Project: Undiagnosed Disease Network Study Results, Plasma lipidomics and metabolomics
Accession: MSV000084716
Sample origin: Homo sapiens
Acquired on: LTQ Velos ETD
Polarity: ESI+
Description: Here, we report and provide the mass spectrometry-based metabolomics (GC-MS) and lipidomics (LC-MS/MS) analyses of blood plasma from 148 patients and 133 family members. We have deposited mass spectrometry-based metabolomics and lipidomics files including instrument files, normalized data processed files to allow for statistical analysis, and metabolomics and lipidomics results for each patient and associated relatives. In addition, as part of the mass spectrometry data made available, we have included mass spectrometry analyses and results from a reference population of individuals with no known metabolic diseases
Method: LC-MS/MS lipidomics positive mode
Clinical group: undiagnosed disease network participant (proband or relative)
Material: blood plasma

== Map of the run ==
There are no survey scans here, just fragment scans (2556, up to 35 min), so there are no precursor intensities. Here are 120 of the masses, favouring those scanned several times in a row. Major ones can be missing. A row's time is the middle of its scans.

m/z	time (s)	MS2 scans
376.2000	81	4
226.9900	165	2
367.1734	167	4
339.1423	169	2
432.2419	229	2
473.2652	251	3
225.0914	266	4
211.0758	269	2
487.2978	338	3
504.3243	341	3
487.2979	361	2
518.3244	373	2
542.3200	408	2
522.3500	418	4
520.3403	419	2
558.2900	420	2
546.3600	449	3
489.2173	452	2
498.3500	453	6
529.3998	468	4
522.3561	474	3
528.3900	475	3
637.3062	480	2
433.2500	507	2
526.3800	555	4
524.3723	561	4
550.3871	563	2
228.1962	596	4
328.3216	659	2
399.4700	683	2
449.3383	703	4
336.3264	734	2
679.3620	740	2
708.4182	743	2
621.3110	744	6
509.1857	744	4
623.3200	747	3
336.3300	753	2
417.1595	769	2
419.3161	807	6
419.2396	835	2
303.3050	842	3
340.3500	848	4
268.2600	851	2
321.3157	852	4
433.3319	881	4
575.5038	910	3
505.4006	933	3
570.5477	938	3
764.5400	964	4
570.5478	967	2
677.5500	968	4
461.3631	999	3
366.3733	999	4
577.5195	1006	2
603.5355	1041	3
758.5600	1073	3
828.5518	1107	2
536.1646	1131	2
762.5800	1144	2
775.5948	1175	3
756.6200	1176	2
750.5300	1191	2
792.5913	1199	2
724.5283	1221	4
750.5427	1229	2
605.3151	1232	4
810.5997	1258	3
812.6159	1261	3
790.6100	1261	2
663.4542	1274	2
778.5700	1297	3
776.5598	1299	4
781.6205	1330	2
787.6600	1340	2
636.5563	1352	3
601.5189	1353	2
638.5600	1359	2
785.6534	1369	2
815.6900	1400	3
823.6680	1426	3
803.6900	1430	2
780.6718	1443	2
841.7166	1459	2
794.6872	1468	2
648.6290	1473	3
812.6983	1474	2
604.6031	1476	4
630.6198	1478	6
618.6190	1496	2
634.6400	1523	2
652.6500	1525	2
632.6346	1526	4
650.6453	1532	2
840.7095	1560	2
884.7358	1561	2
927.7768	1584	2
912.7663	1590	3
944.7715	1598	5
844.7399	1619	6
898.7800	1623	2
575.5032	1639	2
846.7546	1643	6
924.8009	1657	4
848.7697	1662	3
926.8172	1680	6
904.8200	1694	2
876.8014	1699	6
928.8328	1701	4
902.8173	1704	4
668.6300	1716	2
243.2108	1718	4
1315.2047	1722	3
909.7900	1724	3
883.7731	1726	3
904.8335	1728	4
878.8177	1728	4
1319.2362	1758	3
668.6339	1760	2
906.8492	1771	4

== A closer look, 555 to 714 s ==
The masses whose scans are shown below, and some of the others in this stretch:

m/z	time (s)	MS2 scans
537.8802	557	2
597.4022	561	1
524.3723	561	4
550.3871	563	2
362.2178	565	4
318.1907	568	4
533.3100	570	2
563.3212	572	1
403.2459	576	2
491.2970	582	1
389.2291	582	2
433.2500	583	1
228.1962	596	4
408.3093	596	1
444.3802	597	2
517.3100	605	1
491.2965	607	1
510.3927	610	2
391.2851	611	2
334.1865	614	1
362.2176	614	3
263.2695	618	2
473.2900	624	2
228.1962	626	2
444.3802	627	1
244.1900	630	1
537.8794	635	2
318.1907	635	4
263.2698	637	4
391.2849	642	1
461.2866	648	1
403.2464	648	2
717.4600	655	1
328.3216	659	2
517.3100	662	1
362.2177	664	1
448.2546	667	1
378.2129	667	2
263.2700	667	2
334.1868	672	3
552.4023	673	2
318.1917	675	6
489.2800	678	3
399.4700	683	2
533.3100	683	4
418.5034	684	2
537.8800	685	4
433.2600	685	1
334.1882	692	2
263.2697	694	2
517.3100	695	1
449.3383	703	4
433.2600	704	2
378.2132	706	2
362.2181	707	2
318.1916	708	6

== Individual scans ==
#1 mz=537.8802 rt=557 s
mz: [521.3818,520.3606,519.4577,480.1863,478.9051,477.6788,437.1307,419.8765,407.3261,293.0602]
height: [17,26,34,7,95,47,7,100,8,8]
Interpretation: Reads as inorganic or metal-containing ion. A better scan would help confirm this. Confidence 0.78.

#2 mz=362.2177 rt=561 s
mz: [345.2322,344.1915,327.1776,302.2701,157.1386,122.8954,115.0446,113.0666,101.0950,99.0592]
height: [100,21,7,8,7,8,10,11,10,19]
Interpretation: Ion formula C17H32NO7+; adduct and structure open. A better scan would help confirm this.

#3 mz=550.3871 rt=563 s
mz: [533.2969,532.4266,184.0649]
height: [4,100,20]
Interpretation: Best ion formula, uncertain: C28H57NO7P+. Some main peaks are unassigned, so the spectrum may be mixed.

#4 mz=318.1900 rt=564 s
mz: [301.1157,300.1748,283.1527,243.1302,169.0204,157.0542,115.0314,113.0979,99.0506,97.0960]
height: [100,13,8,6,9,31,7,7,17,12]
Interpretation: Best ion formula, uncertain: C15H28NO6+. A better scan would help confirm this. Some main peaks are unassigned, so the spectrum may be mixed.

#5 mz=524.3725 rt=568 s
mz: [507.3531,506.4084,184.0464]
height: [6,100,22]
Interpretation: Best ion formula, uncertain: C26H55NO7P+. A better scan would help confirm this. Some main peaks are unassigned, so the spectrum may be mixed.

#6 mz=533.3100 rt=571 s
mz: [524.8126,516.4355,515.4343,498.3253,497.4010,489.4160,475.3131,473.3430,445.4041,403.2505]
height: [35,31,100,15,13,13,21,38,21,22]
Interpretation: Best ion formula, uncertain: C30H45O8+. A better scan would help confirm this.

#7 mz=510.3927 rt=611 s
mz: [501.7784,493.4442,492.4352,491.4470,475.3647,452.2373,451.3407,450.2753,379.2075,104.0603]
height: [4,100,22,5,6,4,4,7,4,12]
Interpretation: Best ion formula, uncertain: C26H57NO6P+. A better scan would help confirm this.

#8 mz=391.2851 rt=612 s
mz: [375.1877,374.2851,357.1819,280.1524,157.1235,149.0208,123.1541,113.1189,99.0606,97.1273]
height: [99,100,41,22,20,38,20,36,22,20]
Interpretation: Best ion formula, uncertain: C24H39O4+.

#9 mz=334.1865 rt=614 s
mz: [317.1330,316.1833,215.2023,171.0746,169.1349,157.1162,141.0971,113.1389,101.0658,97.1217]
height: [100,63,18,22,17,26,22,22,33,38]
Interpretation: Best ion formula, uncertain: C15H28NO7+. A better scan would help confirm this.

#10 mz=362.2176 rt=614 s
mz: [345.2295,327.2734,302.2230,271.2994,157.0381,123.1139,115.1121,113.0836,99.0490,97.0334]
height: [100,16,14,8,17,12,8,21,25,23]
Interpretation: Ion formula C17H32NO7+; adduct and structure open. A better scan would help confirm this.

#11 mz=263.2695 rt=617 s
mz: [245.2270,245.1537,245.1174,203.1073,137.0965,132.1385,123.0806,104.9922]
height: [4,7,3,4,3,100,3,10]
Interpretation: Best ion formula, uncertain: C14H35N2O2+. Confidence 0.74.

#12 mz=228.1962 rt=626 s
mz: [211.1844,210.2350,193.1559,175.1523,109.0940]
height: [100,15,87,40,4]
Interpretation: Ion formula C13H26NO2+; adduct and structure open. A better scan would help confirm this. Some main peaks are unassigned, so the spectrum may be mixed.

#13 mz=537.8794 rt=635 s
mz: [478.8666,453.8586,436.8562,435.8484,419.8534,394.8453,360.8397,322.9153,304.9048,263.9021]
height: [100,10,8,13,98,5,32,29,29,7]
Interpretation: Reads as inorganic or metal-containing ion. Confidence 0.80.

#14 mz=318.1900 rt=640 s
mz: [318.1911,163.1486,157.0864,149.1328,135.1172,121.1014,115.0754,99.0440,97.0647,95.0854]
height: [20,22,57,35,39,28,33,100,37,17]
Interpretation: Ion C15H28NO6+, likely [M+NH4]+ of C15H24O6; structure open. A better scan would help confirm this. Confidence 0.83.

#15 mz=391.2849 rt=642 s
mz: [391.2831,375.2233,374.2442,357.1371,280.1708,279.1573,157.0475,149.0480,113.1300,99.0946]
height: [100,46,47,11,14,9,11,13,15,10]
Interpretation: Best ion formula, uncertain: C24H39O4+.

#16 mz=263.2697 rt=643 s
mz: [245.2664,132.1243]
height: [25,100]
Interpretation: Best ion formula, uncertain: C14H35N2O2+. A better scan would help confirm this.

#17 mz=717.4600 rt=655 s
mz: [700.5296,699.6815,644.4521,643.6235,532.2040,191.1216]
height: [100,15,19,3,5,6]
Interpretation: Best ion formula, uncertain: C42H61N4O6+. A better scan would help confirm this. Some main peaks are unassigned, so the spectrum may be mixed.

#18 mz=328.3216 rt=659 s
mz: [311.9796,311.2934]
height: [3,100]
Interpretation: Ion formula C20H42NO2+; adduct and structure open. Confidence 1.00.

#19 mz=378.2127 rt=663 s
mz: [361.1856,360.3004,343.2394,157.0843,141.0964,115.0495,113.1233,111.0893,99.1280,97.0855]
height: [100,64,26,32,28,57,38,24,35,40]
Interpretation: Losses from the precursor: NH3 to 361.1856. Fragments with one fitting formula: 115.0495 C4H7N2O2+. No confident formula. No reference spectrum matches.

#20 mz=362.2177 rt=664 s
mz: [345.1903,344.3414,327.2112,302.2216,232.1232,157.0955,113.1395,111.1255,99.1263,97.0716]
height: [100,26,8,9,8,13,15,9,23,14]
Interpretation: Losses from the precursor: NH3 to 345.1903. Ion C17H32NO7+, likely [M+NH4]+ of C17H28O7; structure open. A better scan would help confirm this. Confidence 0.71.

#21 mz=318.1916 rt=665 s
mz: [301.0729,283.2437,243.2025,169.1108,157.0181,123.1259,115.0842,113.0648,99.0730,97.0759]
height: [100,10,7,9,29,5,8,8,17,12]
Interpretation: Ion formula C15H28NO6+; adduct and structure open. A better scan would help confirm this. Some main peaks are unassigned, so the spectrum may be mixed.

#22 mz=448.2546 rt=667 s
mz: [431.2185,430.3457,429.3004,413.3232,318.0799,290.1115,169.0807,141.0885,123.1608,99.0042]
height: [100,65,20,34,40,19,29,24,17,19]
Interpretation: No confident formula. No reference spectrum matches.

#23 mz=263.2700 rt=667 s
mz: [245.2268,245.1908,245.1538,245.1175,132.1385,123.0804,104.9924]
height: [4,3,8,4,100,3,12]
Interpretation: Best ion formula, uncertain: C14H35N2O2+. Confidence 0.74.

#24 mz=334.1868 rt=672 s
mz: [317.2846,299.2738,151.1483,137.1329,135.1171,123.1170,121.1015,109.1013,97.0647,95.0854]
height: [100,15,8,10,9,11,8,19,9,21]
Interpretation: Best ion formula, uncertain: C15H28NO7+. The call may need more than this one scan.

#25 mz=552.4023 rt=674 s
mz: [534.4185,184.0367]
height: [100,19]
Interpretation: Best ion formula, uncertain: C28H59NO7P+. Some main peaks are unassigned, so the spectrum may be mixed.

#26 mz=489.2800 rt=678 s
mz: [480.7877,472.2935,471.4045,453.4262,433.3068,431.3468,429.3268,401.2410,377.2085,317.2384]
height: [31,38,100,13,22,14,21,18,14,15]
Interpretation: Best ion formula, uncertain: C26H42NaO7+. A better scan would help confirm this.

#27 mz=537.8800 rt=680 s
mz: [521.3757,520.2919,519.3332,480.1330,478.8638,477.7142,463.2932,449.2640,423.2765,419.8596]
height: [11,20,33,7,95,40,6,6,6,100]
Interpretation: Reads as inorganic or metal-containing ion. A better scan would help confirm this. Confidence 0.72.

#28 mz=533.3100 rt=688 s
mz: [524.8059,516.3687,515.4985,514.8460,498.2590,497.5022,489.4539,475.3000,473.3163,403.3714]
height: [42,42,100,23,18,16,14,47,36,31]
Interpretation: Best ion formula, uncertain: C30H45O8+. A better scan would help confirm this.

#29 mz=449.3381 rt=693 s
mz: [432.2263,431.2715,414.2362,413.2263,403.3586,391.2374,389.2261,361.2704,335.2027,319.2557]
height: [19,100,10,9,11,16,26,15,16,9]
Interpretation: Best ion formula, uncertain: C26H45N2O4+. A better scan would help confirm this.

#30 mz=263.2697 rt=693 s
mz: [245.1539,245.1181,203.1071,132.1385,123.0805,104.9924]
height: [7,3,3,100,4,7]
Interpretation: Best ion formula, uncertain: C14H35N2O2+. Confidence 0.74.

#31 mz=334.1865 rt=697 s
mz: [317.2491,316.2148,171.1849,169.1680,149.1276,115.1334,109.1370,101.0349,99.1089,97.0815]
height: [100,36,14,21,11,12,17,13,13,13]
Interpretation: Fragments with one fitting formula: 171.1849 C10H23N2+. No confident formula. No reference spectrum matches.

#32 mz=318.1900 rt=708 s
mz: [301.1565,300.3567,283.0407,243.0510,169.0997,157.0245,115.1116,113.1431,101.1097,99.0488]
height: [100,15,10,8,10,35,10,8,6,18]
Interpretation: Ion formula C15H28NO6+; adduct and structure open. A better scan would help confirm this. Some main peaks are unassigned, so the spectrum may be mixed.

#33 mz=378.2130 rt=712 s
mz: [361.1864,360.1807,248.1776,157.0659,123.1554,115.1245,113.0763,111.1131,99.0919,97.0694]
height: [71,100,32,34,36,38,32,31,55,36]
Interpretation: Losses from the precursor: NH3 to 361.1864. Fragments with one fitting formula: 99.0919 C5H11N2+. No confident formula. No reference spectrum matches.

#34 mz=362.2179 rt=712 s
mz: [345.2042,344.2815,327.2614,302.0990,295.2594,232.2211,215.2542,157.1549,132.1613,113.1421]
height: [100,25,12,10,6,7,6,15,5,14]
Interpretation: Best ion formula, uncertain: C17H32NO7+. A better scan would help confirm this.

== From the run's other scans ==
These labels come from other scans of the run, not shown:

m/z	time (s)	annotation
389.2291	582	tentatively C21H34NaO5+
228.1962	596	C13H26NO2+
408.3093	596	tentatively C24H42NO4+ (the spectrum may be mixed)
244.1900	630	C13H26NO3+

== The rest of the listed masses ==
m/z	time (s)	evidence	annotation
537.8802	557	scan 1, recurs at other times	probably an inorganic or metal-containing ion (perhaps background, or a peak's tail)
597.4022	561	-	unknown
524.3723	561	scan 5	tentatively C26H55NO7P+ (the spectrum may be mixed)
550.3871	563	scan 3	tentatively C28H57NO7P+ (the spectrum may be mixed)
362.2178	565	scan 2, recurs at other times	probably C17H32NO7+ (perhaps background, or a peak's tail)
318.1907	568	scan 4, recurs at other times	tentatively C15H28NO6+ (the spectrum may be mixed) (perhaps background, or a peak's tail)
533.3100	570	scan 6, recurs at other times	tentatively C30H45O8+ (perhaps background, or a peak's tail)
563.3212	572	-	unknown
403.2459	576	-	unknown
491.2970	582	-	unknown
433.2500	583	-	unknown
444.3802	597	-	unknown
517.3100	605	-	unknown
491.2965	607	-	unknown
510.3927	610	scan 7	tentatively C26H57NO6P+
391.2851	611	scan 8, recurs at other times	tentatively C24H39O4+ (perhaps background, or a peak's tail)
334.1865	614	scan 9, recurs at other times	tentatively C15H28NO7+ (perhaps background, or a peak's tail)
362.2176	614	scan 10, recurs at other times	probably C17H32NO7+ (perhaps background, or a peak's tail)
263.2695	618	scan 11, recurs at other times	tentatively C14H35N2O2+ (perhaps background, or a peak's tail)
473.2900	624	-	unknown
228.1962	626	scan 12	probably C13H26NO2+ (the spectrum may be mixed)
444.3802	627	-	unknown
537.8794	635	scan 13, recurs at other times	probably an inorganic or metal-containing ion (perhaps background, or a peak's tail)
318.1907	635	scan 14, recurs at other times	probably C15H24O6 [M+NH4]+ (perhaps background, or a peak's tail)
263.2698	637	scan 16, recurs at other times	tentatively C14H35N2O2+ (perhaps background, or a peak's tail)
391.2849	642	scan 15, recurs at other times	tentatively C24H39O4+ (perhaps background, or a peak's tail)
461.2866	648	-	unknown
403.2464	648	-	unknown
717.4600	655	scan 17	tentatively C42H61N4O6+ (the spectrum may be mixed)
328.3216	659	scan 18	C20H42NO2+
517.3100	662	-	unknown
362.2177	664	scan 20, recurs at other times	probably C17H28O7 [M+NH4]+ (perhaps background, or a peak's tail)
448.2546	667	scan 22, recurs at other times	unknown (perhaps background, or a peak's tail)
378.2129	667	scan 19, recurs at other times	unknown (perhaps background, or a peak's tail)
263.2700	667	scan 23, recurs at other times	tentatively C14H35N2O2+ (perhaps background, or a peak's tail)
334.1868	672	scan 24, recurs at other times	tentatively C15H28NO7+ (perhaps background, or a peak's tail)
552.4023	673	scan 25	tentatively C28H59NO7P+ (the spectrum may be mixed)
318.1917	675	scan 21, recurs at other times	probably C15H28NO6+ (the spectrum may be mixed) (perhaps background, or a peak's tail)
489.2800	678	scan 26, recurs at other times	tentatively C26H42NaO7+ (perhaps background, or a peak's tail)
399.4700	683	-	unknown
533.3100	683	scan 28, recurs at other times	tentatively C30H45O8+ (perhaps background, or a peak's tail)
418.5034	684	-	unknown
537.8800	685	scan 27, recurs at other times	probably an inorganic or metal-containing ion (perhaps background, or a peak's tail)
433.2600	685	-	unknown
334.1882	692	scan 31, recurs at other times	unknown (perhaps background, or a peak's tail)
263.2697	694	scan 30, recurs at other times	tentatively C14H35N2O2+ (perhaps background, or a peak's tail)
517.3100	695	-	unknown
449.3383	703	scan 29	tentatively C26H45N2O4+
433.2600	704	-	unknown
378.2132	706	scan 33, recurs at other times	unknown (perhaps background, or a peak's tail)
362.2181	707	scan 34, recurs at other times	tentatively C17H32NO7+ (perhaps background, or a peak's tail)
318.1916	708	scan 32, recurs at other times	probably C15H28NO6+ (the spectrum may be mixed) (perhaps background, or a peak's tail)